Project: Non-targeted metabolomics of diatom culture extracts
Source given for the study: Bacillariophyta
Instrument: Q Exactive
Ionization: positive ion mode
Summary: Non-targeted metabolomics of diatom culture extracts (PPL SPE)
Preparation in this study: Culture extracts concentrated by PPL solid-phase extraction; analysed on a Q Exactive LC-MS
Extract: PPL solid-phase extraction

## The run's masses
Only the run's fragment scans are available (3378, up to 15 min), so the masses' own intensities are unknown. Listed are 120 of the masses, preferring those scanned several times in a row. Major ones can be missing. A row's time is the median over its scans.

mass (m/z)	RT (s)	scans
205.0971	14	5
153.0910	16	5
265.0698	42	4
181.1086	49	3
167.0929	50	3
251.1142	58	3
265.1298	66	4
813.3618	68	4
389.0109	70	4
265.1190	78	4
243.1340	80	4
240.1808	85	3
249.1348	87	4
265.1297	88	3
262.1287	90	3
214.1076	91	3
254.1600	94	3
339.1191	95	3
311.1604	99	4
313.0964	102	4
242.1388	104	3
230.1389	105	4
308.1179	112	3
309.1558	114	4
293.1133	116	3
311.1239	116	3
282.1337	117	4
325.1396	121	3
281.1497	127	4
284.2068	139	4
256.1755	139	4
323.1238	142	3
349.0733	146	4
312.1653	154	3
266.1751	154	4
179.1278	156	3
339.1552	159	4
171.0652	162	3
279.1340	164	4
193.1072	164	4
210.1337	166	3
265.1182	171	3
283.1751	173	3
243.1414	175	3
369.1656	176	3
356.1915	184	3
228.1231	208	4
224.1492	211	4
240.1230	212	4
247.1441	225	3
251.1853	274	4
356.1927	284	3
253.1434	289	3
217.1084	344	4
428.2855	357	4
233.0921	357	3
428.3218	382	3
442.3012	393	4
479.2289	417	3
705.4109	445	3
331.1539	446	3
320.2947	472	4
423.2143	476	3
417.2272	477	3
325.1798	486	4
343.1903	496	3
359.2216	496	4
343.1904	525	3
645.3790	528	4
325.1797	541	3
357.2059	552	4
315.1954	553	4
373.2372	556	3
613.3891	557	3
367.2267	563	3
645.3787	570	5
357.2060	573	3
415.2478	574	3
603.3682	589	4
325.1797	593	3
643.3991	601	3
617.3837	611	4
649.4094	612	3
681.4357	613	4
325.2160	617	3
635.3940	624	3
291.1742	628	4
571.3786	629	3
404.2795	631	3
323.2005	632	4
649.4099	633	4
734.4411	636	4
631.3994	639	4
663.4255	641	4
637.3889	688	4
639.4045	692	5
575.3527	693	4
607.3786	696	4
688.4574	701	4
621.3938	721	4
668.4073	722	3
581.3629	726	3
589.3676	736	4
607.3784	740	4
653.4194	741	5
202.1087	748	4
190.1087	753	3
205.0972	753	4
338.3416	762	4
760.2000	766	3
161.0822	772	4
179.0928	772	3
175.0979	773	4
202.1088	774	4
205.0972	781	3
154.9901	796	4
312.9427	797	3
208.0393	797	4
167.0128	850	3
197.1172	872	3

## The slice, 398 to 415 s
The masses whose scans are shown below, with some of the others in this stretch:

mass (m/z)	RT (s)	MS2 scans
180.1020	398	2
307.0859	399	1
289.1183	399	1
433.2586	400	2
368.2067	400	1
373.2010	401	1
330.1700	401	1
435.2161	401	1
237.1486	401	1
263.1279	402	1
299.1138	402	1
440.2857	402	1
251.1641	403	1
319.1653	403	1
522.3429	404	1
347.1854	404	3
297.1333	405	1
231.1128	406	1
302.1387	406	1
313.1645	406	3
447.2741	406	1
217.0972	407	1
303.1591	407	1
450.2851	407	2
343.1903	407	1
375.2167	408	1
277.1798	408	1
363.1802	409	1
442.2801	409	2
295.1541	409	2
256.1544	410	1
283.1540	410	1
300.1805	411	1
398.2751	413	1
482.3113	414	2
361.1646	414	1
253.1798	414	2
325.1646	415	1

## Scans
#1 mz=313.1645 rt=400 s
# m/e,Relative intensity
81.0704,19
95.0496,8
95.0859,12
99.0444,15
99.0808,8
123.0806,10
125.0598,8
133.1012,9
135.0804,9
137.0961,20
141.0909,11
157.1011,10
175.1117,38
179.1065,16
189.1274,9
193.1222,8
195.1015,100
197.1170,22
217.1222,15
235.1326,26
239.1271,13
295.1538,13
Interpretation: Ion formula C16H25O6+; adduct and structure open.
Assigned peaks: 295.1538: C16H23O5+ loss of H2O | 239.1271: C13H19O4+ loss of C3H6O2 | 235.1326: C14H19O3+ loss of C2H6O3 | 217.1222: C14H17O2+ | 197.1170: C11H17O3+ | 195.1015: C11H15O3+ | 193.1222: C12H17O2+ | 189.1274: C13H17O+ | 179.1065: C11H15O2+ | 175.1117: C12H15O+ | 157.1011: C12H13+ | 141.0909: C8H13O2+ | 137.0961: C9H13O+ | 125.0598: C7H9O2+ | 99.0808: C6H11O+ | 99.0444: C5H7O2+ | 95.0859: C7H11+ | 95.0496: C6H7O+ | 81.0704: C6H9+

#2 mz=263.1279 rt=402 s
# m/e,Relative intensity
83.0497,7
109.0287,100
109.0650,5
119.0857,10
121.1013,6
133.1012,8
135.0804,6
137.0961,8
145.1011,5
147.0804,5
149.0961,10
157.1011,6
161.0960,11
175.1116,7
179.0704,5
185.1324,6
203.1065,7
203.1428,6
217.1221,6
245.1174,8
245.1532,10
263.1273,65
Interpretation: Ion formula C15H19O4+; adduct and structure open.
Assigned peaks: 263.1273: C15H19O4+ (precursor) | 245.1174: C15H17O3+ loss of H2O | 217.1221: C14H17O2+ loss of CH2O2 | 203.1065: C13H15O2+ loss of C2H4O2 | 185.1324: C14H17+ loss of CH2O4 | 179.0704: C10H11O3+ loss of C5H8O | 175.1116: C12H15O+ loss of C3H4O3 | 161.0960: C11H13O+ | 157.1011: C12H13+ | 147.0804: C10H11O+ | 137.0961: C9H13O+ | 119.0857: C9H11+ | 109.0650: C7H9O+ | 109.0287: C6H5O2+ | 83.0497: C5H7O+

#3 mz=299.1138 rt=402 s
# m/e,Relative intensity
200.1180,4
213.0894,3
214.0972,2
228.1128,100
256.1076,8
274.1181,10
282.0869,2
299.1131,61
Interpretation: Ion C15H15N4O3+, likely [M+H]+ of C15H14N4O3; structure open.
Assigned peaks: 299.1131: C15H15N4O3+ (precursor) | 256.1076: C14H14N3O2+ loss of HNCO | 228.1128: C13H14N3O+ loss of C2HNO2

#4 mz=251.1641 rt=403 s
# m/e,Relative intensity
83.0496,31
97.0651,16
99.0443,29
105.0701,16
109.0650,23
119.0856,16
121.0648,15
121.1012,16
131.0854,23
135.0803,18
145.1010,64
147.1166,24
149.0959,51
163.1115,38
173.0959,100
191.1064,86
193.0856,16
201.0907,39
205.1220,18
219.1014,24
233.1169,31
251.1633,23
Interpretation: Ion formula C15H23O3+; adduct and structure open.
Assigned peaks: 251.1633: C15H23O3+ (precursor) | 205.1220: C13H17O2+ loss of C2H6O | 193.0856: C11H13O3+ loss of C4H10 | 191.1064: C12H15O2+ loss of C3H8O | 173.0959: C12H13O+ | 163.1115: C11H15O+ loss of C4H8O2 | 147.1166: C11H15+ | 131.0854: C10H11+ | 121.0648: C8H9O+ | 119.0856: C9H11+ | 109.0650: C7H9O+ | 105.0701: C8H9+ | 99.0443: C5H7O2+ | 97.0651: C6H9O+ | 83.0496: C5H7O+

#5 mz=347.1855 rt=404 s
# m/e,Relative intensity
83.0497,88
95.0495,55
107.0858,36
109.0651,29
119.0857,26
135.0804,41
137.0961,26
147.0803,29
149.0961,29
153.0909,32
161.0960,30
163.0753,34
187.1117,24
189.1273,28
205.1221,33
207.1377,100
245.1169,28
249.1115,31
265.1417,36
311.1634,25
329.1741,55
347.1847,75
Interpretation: Ion formula C20H27O5+; adduct and structure open.
Assigned peaks: 347.1847: C20H27O5+ (precursor) | 329.1741: C20H25O4+ loss of H2O | 249.1115: C14H17O4+ loss of C6H10O | 245.1169: C15H17O3+ | 207.1377: C13H19O2+ | 205.1221: C13H17O2+ | 189.1273: C13H17O+ | 187.1117: C13H15O+ | 163.0753: C10H11O2+ | 161.0960: C11H13O+ | 153.0909: C9H13O2+ | 147.0803: C10H11O+ | 137.0961: C9H13O+ | 119.0857: C9H11+ | 109.0651: C7H9O+ | 107.0858: C8H11+ | 95.0495: C6H7O+ | 83.0497: C5H7O+

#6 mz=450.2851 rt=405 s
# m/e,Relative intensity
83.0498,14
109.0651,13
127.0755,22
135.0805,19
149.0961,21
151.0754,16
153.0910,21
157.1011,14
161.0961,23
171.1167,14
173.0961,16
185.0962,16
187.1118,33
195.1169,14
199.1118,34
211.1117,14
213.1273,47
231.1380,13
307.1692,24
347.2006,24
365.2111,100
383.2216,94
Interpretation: Ion C25H40NO6+, likely [M+NH4]+ of C25H36O6; structure open.
Assigned peaks: 383.2216: C24H31O4+ | 365.2111: C24H29O3+ | 347.2006: C24H27O2+ | 231.1380: C15H19O2+ | 213.1273: C15H17O+ | 211.1117: C15H15O+ | 199.1118: C14H15O+ | 195.1169: C15H15+ | 187.1118: C13H15O+ | 185.0962: C13H13O+ | 173.0961: C12H13O+ | 171.1167: C13H15+ | 161.0961: C11H13O+ | 157.1011: C12H13+ | 153.0910: C9H13O2+ | 151.0754: C9H11O2+ | 127.0755: C7H11O2+ | 109.0651: C7H9O+ | 83.0498: C5H7O+

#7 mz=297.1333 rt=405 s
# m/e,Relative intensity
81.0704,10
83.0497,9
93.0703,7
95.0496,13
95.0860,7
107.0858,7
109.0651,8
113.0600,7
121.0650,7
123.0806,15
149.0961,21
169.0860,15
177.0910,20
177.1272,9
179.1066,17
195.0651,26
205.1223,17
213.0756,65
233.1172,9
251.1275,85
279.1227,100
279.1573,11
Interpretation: Ion C15H21O6+, likely [M+H]+ of C15H20O6; structure open.
Assigned peaks: 279.1227: C15H19O5+ loss of H2O | 251.1275: C14H19O4+ loss of CH2O2 | 233.1172: C14H17O3+ loss of CH2O2 + H2O | 213.0756: C10H13O5+ loss of C5H8O | 205.1223: C13H17O2+ loss of C2H4O4 | 195.0651: C10H11O4+ | 179.1066: C11H15O2+ | 177.1272: C12H17O+ | 177.0910: C11H13O2+ | 169.0860: C9H13O3+ | 121.0650: C8H9O+ | 113.0600: C6H9O2+ | 109.0651: C7H9O+ | 107.0858: C8H11+ | 95.0860: C7H11+ | 95.0496: C6H7O+ | 93.0703: C7H9+ | 83.0497: C5H7O+ | 81.0704: C6H9+

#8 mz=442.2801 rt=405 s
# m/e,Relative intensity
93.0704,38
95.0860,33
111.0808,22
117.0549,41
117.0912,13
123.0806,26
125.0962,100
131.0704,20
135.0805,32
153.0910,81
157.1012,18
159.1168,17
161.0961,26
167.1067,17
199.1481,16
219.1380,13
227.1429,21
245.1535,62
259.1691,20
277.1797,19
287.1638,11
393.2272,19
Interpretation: Ion C23H40NO7+, likely [M+NH4]+ of C23H36O7; structure open.
Assigned peaks: 393.2272: C22H33O6+ | 277.1797: C17H25O3+ | 227.1429: C16H19O+ | 219.1380: C14H19O2+ | 199.1481: C15H19+ | 167.1067: C10H15O2+ | 161.0961: C11H13O+ | 159.1168: C12H15+ | 157.1012: C12H13+ | 153.0910: C9H13O2+ | 131.0704: C6H11O3+ | 125.0962: C8H13O+ | 117.0912: C6H13O2+ | 117.0549: C5H9O3+ | 111.0808: C7H11O+ | 95.0860: C7H11+ | 93.0704: C7H9+

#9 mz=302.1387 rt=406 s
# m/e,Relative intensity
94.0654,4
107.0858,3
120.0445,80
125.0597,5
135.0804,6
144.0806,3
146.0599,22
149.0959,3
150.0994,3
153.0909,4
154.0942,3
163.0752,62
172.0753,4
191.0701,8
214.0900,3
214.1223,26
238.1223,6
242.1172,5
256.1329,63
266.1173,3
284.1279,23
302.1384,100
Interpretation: Ion C17H20NO4+, likely [M+H]+ of C17H19NO4; structure open.
Assigned peaks: 302.1384: C17H20NO4+ (precursor) | 284.1279: C17H18NO3+ loss of H2O | 266.1173: C17H16NO2+ loss of 2 H2O | 256.1329: C16H18NO2+ loss of CH2O2 | 242.1172: C15H16NO2+ loss of C2H4O2 | 238.1223: C16H16NO+ loss of CH2O2 + H2O | 214.1223: C14H16NO+ loss of C3H4O3 | 191.0701: C11H11O3+ | 172.0753: C11H10NO+ | 163.0752: C10H11O2+ | 153.0909: C9H13O2+ | 146.0599: C9H8NO+ | 125.0597: C7H9O2+ | 120.0445: C7H6NO+ | 107.0858: C8H11+ | 94.0654: C6H8N+

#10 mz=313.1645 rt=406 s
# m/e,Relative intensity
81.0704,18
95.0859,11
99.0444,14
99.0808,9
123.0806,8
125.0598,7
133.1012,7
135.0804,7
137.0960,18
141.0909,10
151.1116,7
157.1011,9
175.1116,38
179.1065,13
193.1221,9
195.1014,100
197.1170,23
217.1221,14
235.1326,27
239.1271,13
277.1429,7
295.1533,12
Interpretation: Ion C16H25O6+, likely [M+H]+ of C16H24O6; structure open.
Assigned peaks: 295.1533: C16H23O5+ loss of H2O | 277.1429: C16H21O4+ loss of 2 H2O | 239.1271: C13H19O4+ loss of C3H6O2 | 235.1326: C14H19O3+ loss of C2H6O3 | 217.1221: C14H17O2+ | 197.1170: C11H17O3+ | 195.1014: C11H15O3+ | 193.1221: C12H17O2+ | 179.1065: C11H15O2+ | 175.1116: C12H15O+ | 157.1011: C12H13+ | 151.1116: C10H15O+ | 141.0909: C8H13O2+ | 137.0960: C9H13O+ | 125.0598: C7H9O2+ | 99.0808: C6H11O+ | 99.0444: C5H7O2+ | 95.0859: C7H11+ | 81.0704: C6H9+

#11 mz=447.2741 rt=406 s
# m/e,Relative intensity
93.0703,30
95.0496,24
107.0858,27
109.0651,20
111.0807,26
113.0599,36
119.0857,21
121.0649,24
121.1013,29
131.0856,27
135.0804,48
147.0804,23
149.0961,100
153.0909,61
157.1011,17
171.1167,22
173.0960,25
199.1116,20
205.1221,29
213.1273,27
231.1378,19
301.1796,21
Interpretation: Ion formula C26H39O6+; adduct and structure open.
Assigned peaks: 301.1796: C19H25O3+ | 231.1378: C15H19O2+ | 213.1273: C15H17O+ | 205.1221: C13H17O2+ | 199.1116: C14H15O+ | 173.0960: C12H13O+ | 171.1167: C13H15+ | 157.1011: C12H13+ | 153.0909: C9H13O2+ | 147.0804: C10H11O+ | 131.0856: C10H11+ | 121.0649: C8H9O+ | 119.0857: C9H11+ | 113.0599: C6H9O2+ | 111.0807: C7H11O+ | 109.0651: C7H9O+ | 107.0858: C8H11+ | 95.0496: C6H7O+ | 93.0703: C7H9+

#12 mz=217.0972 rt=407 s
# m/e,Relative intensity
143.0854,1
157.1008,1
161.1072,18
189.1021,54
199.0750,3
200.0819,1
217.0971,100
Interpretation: Ion C12H13N2O2+, likely [M+H]+ of C12H12N2O2; structure open.
Assigned peaks: 217.0971: C12H13N2O2+ (precursor) | 189.1021: C11H13N2O+ loss of CO | 161.1072: C10H13N2+ loss of C2O2

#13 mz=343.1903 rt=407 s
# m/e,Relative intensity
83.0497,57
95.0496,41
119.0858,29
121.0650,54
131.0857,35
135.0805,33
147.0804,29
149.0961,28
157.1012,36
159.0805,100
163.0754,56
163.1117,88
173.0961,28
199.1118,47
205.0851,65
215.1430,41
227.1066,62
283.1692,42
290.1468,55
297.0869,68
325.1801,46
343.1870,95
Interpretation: Mass differences fit H2O to 325.1801, C2H4O2 to 283.1692. Small ions: 163.1117 C11H15O+, 157.1012 C12H13+, 131.0857 C10H11+, 121.0650 C8H9O+, 119.0858 C9H11+, 95.0496 C6H7O+, 83.0497 C5H7O+. No formula scored well. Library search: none.

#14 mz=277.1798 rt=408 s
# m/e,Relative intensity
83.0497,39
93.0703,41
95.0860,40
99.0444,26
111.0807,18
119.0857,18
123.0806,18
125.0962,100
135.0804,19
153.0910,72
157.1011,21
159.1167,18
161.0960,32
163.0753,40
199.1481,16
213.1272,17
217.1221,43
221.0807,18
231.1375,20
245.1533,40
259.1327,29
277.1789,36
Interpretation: Ion formula C17H25O3+; adduct and structure open.
Assigned peaks: 277.1789: C17H25O3+ (precursor) | 245.1533: C16H21O2+ loss of CH4O | 231.1375: C15H19O2+ loss of C2H6O | 217.1221: C14H17O2+ loss of C3H8O | 213.1272: C15H17O+ | 199.1481: C15H19+ loss of C2H6O3 | 163.0753: C10H11O2+ | 161.0960: C11H13O+ | 159.1167: C12H15+ | 157.1011: C12H13+ | 153.0910: C9H13O2+ | 125.0962: C8H13O+ | 119.0857: C9H11+ | 111.0807: C7H11O+ | 99.0444: C5H7O2+ | 95.0860: C7H11+ | 93.0703: C7H9+ | 83.0497: C5H7O+

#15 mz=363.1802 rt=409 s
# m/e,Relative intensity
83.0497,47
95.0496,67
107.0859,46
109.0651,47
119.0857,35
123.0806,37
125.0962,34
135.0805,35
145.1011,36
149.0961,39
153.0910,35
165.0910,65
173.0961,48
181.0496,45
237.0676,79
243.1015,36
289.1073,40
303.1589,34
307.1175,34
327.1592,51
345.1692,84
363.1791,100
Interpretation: Ion C20H27O6+, likely [M+H]+ of C20H26O6; structure open.
Assigned peaks: 363.1791: C20H27O6+ (precursor) | 345.1692: C20H25O5+ loss of H2O | 327.1592: C20H23O4+ loss of 2 H2O | 307.1175: C16H19O6+ loss of C4H8 | 303.1589: C18H23O4+ loss of C2H4O2 | 289.1073: C16H17O5+ loss of C4H10O | 243.1015: C15H15O3+ | 181.0496: C9H9O4+ | 173.0961: C12H13O+ | 165.0910: C10H13O2+ | 153.0910: C9H13O2+ | 125.0962: C8H13O+ | 119.0857: C9H11+ | 109.0651: C7H9O+ | 107.0859: C8H11+ | 95.0496: C6H7O+ | 83.0497: C5H7O+

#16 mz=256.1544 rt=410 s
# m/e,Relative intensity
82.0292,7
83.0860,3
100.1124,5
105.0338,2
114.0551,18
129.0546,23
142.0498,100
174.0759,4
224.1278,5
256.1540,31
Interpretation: Ion formula C13H22NO4+; adduct and structure open.
Assigned peaks: 256.1540: C13H22NO4+ (precursor) | 224.1278: C12H18NO3+ loss of CH4O | 142.0498: C6H8NO3+ | 129.0546: C6H9O3+ | 114.0551: C5H8NO2+ | 100.1124: C6H14N+ | 82.0292: C4H4NO+

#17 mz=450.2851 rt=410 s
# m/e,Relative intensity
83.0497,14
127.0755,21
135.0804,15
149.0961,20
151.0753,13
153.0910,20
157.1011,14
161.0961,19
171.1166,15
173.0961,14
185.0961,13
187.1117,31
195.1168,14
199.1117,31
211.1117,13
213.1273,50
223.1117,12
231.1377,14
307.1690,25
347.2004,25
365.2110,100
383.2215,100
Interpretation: Ion formula C25H40NO6+; adduct and structure open.
Assigned peaks: 383.2215: C24H31O4+ | 365.2110: C24H29O3+ | 347.2004: C24H27O2+ | 231.1377: C15H19O2+ | 223.1117: C16H15O+ | 213.1273: C15H17O+ | 211.1117: C15H15O+ | 199.1117: C14H15O+ | 195.1168: C15H15+ | 187.1117: C13H15O+ | 185.0961: C13H13O+ | 173.0961: C12H13O+ | 171.1166: C13H15+ | 161.0961: C11H13O+ | 157.1011: C12H13+ | 153.0910: C9H13O2+ | 151.0753: C9H11O2+ | 127.0755: C7H11O2+ | 83.0497: C5H7O+

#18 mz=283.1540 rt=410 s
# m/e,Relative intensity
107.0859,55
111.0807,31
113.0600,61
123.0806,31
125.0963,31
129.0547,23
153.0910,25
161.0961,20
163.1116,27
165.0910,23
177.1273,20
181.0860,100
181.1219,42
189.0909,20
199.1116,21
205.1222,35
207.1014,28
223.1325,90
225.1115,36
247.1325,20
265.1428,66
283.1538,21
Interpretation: Ion formula C15H23O5+; adduct and structure open.
Assigned peaks: 283.1538: C15H23O5+ (precursor) | 265.1428: C15H21O4+ loss of H2O | 247.1325: C15H19O3+ loss of 2 H2O | 225.1115: C12H17O4+ loss of C3H6O | 223.1325: C13H19O3+ loss of C2H4O2 | 207.1014: C12H15O3+ loss of C3H8O2 | 205.1222: C13H17O2+ loss of C2H6O3 | 199.1116: C14H15O+ | 189.0909: C12H13O2+ | 181.1219: C11H17O2+ | 181.0860: C10H13O3+ | 177.1273: C12H17O+ | 165.0910: C10H13O2+ | 163.1116: C11H15O+ | 161.0961: C11H13O+ | 153.0910: C9H13O2+ | 129.0547: C6H9O3+ | 125.0963: C8H13O+ | 113.0600: C6H9O2+ | 111.0807: C7H11O+ | 107.0859: C8H11+

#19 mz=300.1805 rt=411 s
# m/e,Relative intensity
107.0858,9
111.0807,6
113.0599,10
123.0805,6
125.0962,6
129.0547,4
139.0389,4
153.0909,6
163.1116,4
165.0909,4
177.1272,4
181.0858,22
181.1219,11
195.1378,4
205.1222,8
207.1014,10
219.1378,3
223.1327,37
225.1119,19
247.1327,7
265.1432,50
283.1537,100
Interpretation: Ion C15H26NO5+, likely [M+NH4]+ of C15H22O5; structure open.
Assigned peaks: 283.1537: C15H23O5+ loss of NH3 | 265.1432: C15H21O4+ loss of H2O + NH3 | 247.1327: C15H19O3+ loss of 2 H2O + NH3 | 225.1119: C12H17O4+ loss of C3H9NO | 223.1327: C13H19O3+ loss of C2H7NO2 | 207.1014: C12H15O3+ | 205.1222: C13H17O2+ | 195.1378: C12H19O2+ | 181.1219: C11H17O2+ | 181.0858: C10H13O3+ | 177.1272: C12H17O+ | 165.0909: C10H13O2+ | 163.1116: C11H15O+ | 153.0909: C9H13O2+ | 129.0547: C6H9O3+ | 125.0962: C8H13O+ | 113.0599: C6H9O2+ | 111.0807: C7H11O+ | 107.0858: C8H11+

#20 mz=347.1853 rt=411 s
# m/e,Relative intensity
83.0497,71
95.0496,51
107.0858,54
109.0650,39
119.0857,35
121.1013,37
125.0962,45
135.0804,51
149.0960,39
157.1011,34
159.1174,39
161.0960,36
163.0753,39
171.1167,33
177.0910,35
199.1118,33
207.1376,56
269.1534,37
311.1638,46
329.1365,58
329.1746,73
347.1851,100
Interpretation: Ion formula C20H27O5+; adduct and structure open.
Assigned peaks: 347.1851: C20H27O5+ (precursor) | 329.1746: C20H25O4+ loss of H2O | 311.1638: C20H23O3+ loss of 2 H2O | 269.1534: C18H21O2+ loss of C2H6O3 | 207.1376: C13H19O2+ | 199.1118: C14H15O+ | 177.0910: C11H13O2+ | 171.1167: C13H15+ | 163.0753: C10H11O2+ | 161.0960: C11H13O+ | 159.1174: C12H15+ | 157.1011: C12H13+ | 125.0962: C8H13O+ | 119.0857: C9H11+ | 109.0650: C7H9O+ | 107.0858: C8H11+ | 95.0496: C6H7O+ | 83.0497: C5H7O+

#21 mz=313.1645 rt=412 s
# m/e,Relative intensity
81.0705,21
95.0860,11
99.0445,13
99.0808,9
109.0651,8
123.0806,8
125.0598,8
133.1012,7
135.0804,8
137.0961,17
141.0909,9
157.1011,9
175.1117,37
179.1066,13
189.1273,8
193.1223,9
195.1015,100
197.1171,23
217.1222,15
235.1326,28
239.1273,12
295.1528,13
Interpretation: Ion C16H25O6+, likely [M+H]+ of C16H24O6; structure open.
Assigned peaks: 239.1273: C13H19O4+ loss of C3H6O2 | 235.1326: C14H19O3+ loss of C2H6O3 | 217.1222: C14H17O2+ | 197.1171: C11H17O3+ | 195.1015: C11H15O3+ | 193.1223: C12H17O2+ | 189.1273: C13H17O+ | 179.1066: C11H15O2+ | 175.1117: C12H15O+ | 157.1011: C12H13+ | 141.0909: C8H13O2+ | 137.0961: C9H13O+ | 125.0598: C7H9O2+ | 109.0651: C7H9O+ | 99.0808: C6H11O+ | 99.0445: C5H7O2+ | 95.0860: C7H11+ | 81.0705: C6H9+

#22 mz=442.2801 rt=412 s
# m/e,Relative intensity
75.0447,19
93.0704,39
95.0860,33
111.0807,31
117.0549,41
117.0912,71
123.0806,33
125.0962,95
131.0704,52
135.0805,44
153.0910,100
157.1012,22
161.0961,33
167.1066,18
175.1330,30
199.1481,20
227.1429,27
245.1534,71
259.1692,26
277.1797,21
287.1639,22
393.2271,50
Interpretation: Ion C23H40NO7+, likely [M+NH4]+ of C23H36O7; structure open.
Assigned peaks: 393.2271: C22H33O6+ | 277.1797: C17H25O3+ | 227.1429: C16H19O+ | 199.1481: C15H19+ | 175.1330: C9H19O3+ | 167.1066: C10H15O2+ | 161.0961: C11H13O+ | 157.1012: C12H13+ | 153.0910: C9H13O2+ | 131.0704: C6H11O3+ | 125.0962: C8H13O+ | 117.0912: C6H13O2+ | 117.0549: C5H9O3+ | 111.0807: C7H11O+ | 95.0860: C7H11+ | 93.0704: C7H9+ | 75.0447: C3H7O2+

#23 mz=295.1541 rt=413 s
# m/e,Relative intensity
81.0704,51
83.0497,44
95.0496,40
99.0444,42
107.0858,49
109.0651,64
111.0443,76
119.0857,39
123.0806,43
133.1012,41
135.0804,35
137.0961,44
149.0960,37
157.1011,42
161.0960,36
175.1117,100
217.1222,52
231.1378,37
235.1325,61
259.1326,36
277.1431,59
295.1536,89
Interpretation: Elutes with scan 10, and the two masses fit one molecule, C16H24O6, as [M+H]+ there and [M+H-H2O]+ here. That would make the ion C16H23O5+.
Assigned peaks: 295.1536: C16H23O5+ (precursor) | 277.1431: C16H21O4+ loss of H2O | 259.1326: C16H19O3+ loss of 2 H2O | 235.1325: C14H19O3+ loss of C2H4O2 | 231.1378: C15H19O2+ loss of CH2O2 + H2O | 217.1222: C14H17O2+ loss of C2H6O3 | 175.1117: C12H15O+ | 161.0960: C11H13O+ | 157.1011: C12H13+ | 137.0961: C9H13O+ | 119.0857: C9H11+ | 111.0443: C6H7O2+ | 109.0651: C7H9O+ | 107.0858: C8H11+ | 99.0444: C5H7O2+ | 95.0496: C6H7O+ | 83.0497: C5H7O+ | 81.0704: C6H9+
Ranked candidates for C16H22O5 [M+H]+: CC1CCC23C(C)C(=O)OC4OC5(C)CCC1(C2OO5)C43: 4% | C=C1CC2OC3(CC(C)C2O1)CC(C)C1OC(=O)CC1O3: 4% | CC1=C(C=O)OC2OC3(C)CCC4C(C)CCC1C24OO3: 3% | not listed: 89%

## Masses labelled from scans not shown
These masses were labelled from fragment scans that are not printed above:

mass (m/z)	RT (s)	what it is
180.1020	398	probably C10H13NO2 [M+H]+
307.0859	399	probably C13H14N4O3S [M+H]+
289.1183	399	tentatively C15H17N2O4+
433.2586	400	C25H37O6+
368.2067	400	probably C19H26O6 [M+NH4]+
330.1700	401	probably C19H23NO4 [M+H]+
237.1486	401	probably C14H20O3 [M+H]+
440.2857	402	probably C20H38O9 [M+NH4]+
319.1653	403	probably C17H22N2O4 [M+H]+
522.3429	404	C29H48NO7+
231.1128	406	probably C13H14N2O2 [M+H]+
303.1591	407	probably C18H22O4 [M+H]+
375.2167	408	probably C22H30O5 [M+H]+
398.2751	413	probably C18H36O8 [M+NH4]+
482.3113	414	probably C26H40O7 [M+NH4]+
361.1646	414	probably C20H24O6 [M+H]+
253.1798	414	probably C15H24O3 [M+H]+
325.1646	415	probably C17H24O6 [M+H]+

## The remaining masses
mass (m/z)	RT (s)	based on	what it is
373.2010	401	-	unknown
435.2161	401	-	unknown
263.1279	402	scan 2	C15H19O4+
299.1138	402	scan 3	probably C15H14N4O3 [M+H]+
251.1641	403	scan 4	C15H23O3+
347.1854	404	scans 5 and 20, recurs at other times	C20H27O5+ (perhaps background, or a peak's tail)
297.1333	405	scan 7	probably C15H20O6 [M+H]+
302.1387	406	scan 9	probably C17H19NO4 [M+H]+
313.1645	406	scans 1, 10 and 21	probably C16H24O6 [M+H]+
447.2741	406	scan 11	C26H39O6+
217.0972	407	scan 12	probably C12H12N2O2 [M+H]+
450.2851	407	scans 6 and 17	probably C25H36O6 [M+NH4]+
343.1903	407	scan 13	unknown
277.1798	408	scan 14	C17H25O3+
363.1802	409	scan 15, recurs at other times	probably C20H26O6 [M+H]+ (perhaps background, or a peak's tail)
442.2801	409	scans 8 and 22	probably C23H36O7 [M+NH4]+
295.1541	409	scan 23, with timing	probably [M+H-H2O]+ of the molecule that gives 313.1645 (C16H24O6)
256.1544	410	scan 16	C13H22NO4+
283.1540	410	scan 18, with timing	probably [M+H]+ of the molecule that gives 300.1805 (C15H22O5)
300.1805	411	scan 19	probably C15H22O5 [M+NH4]+

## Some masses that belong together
- At 406 s, 2 masses probably come from one molecule, C16H24O6: 313.1645 [M+H]+ and 295.1541 [M+H-H2O]+.
- At 411 s, 2 masses probably come from one molecule, C15H22O5: 300.1805 [M+NH4]+ and 283.1540 [M+H]+.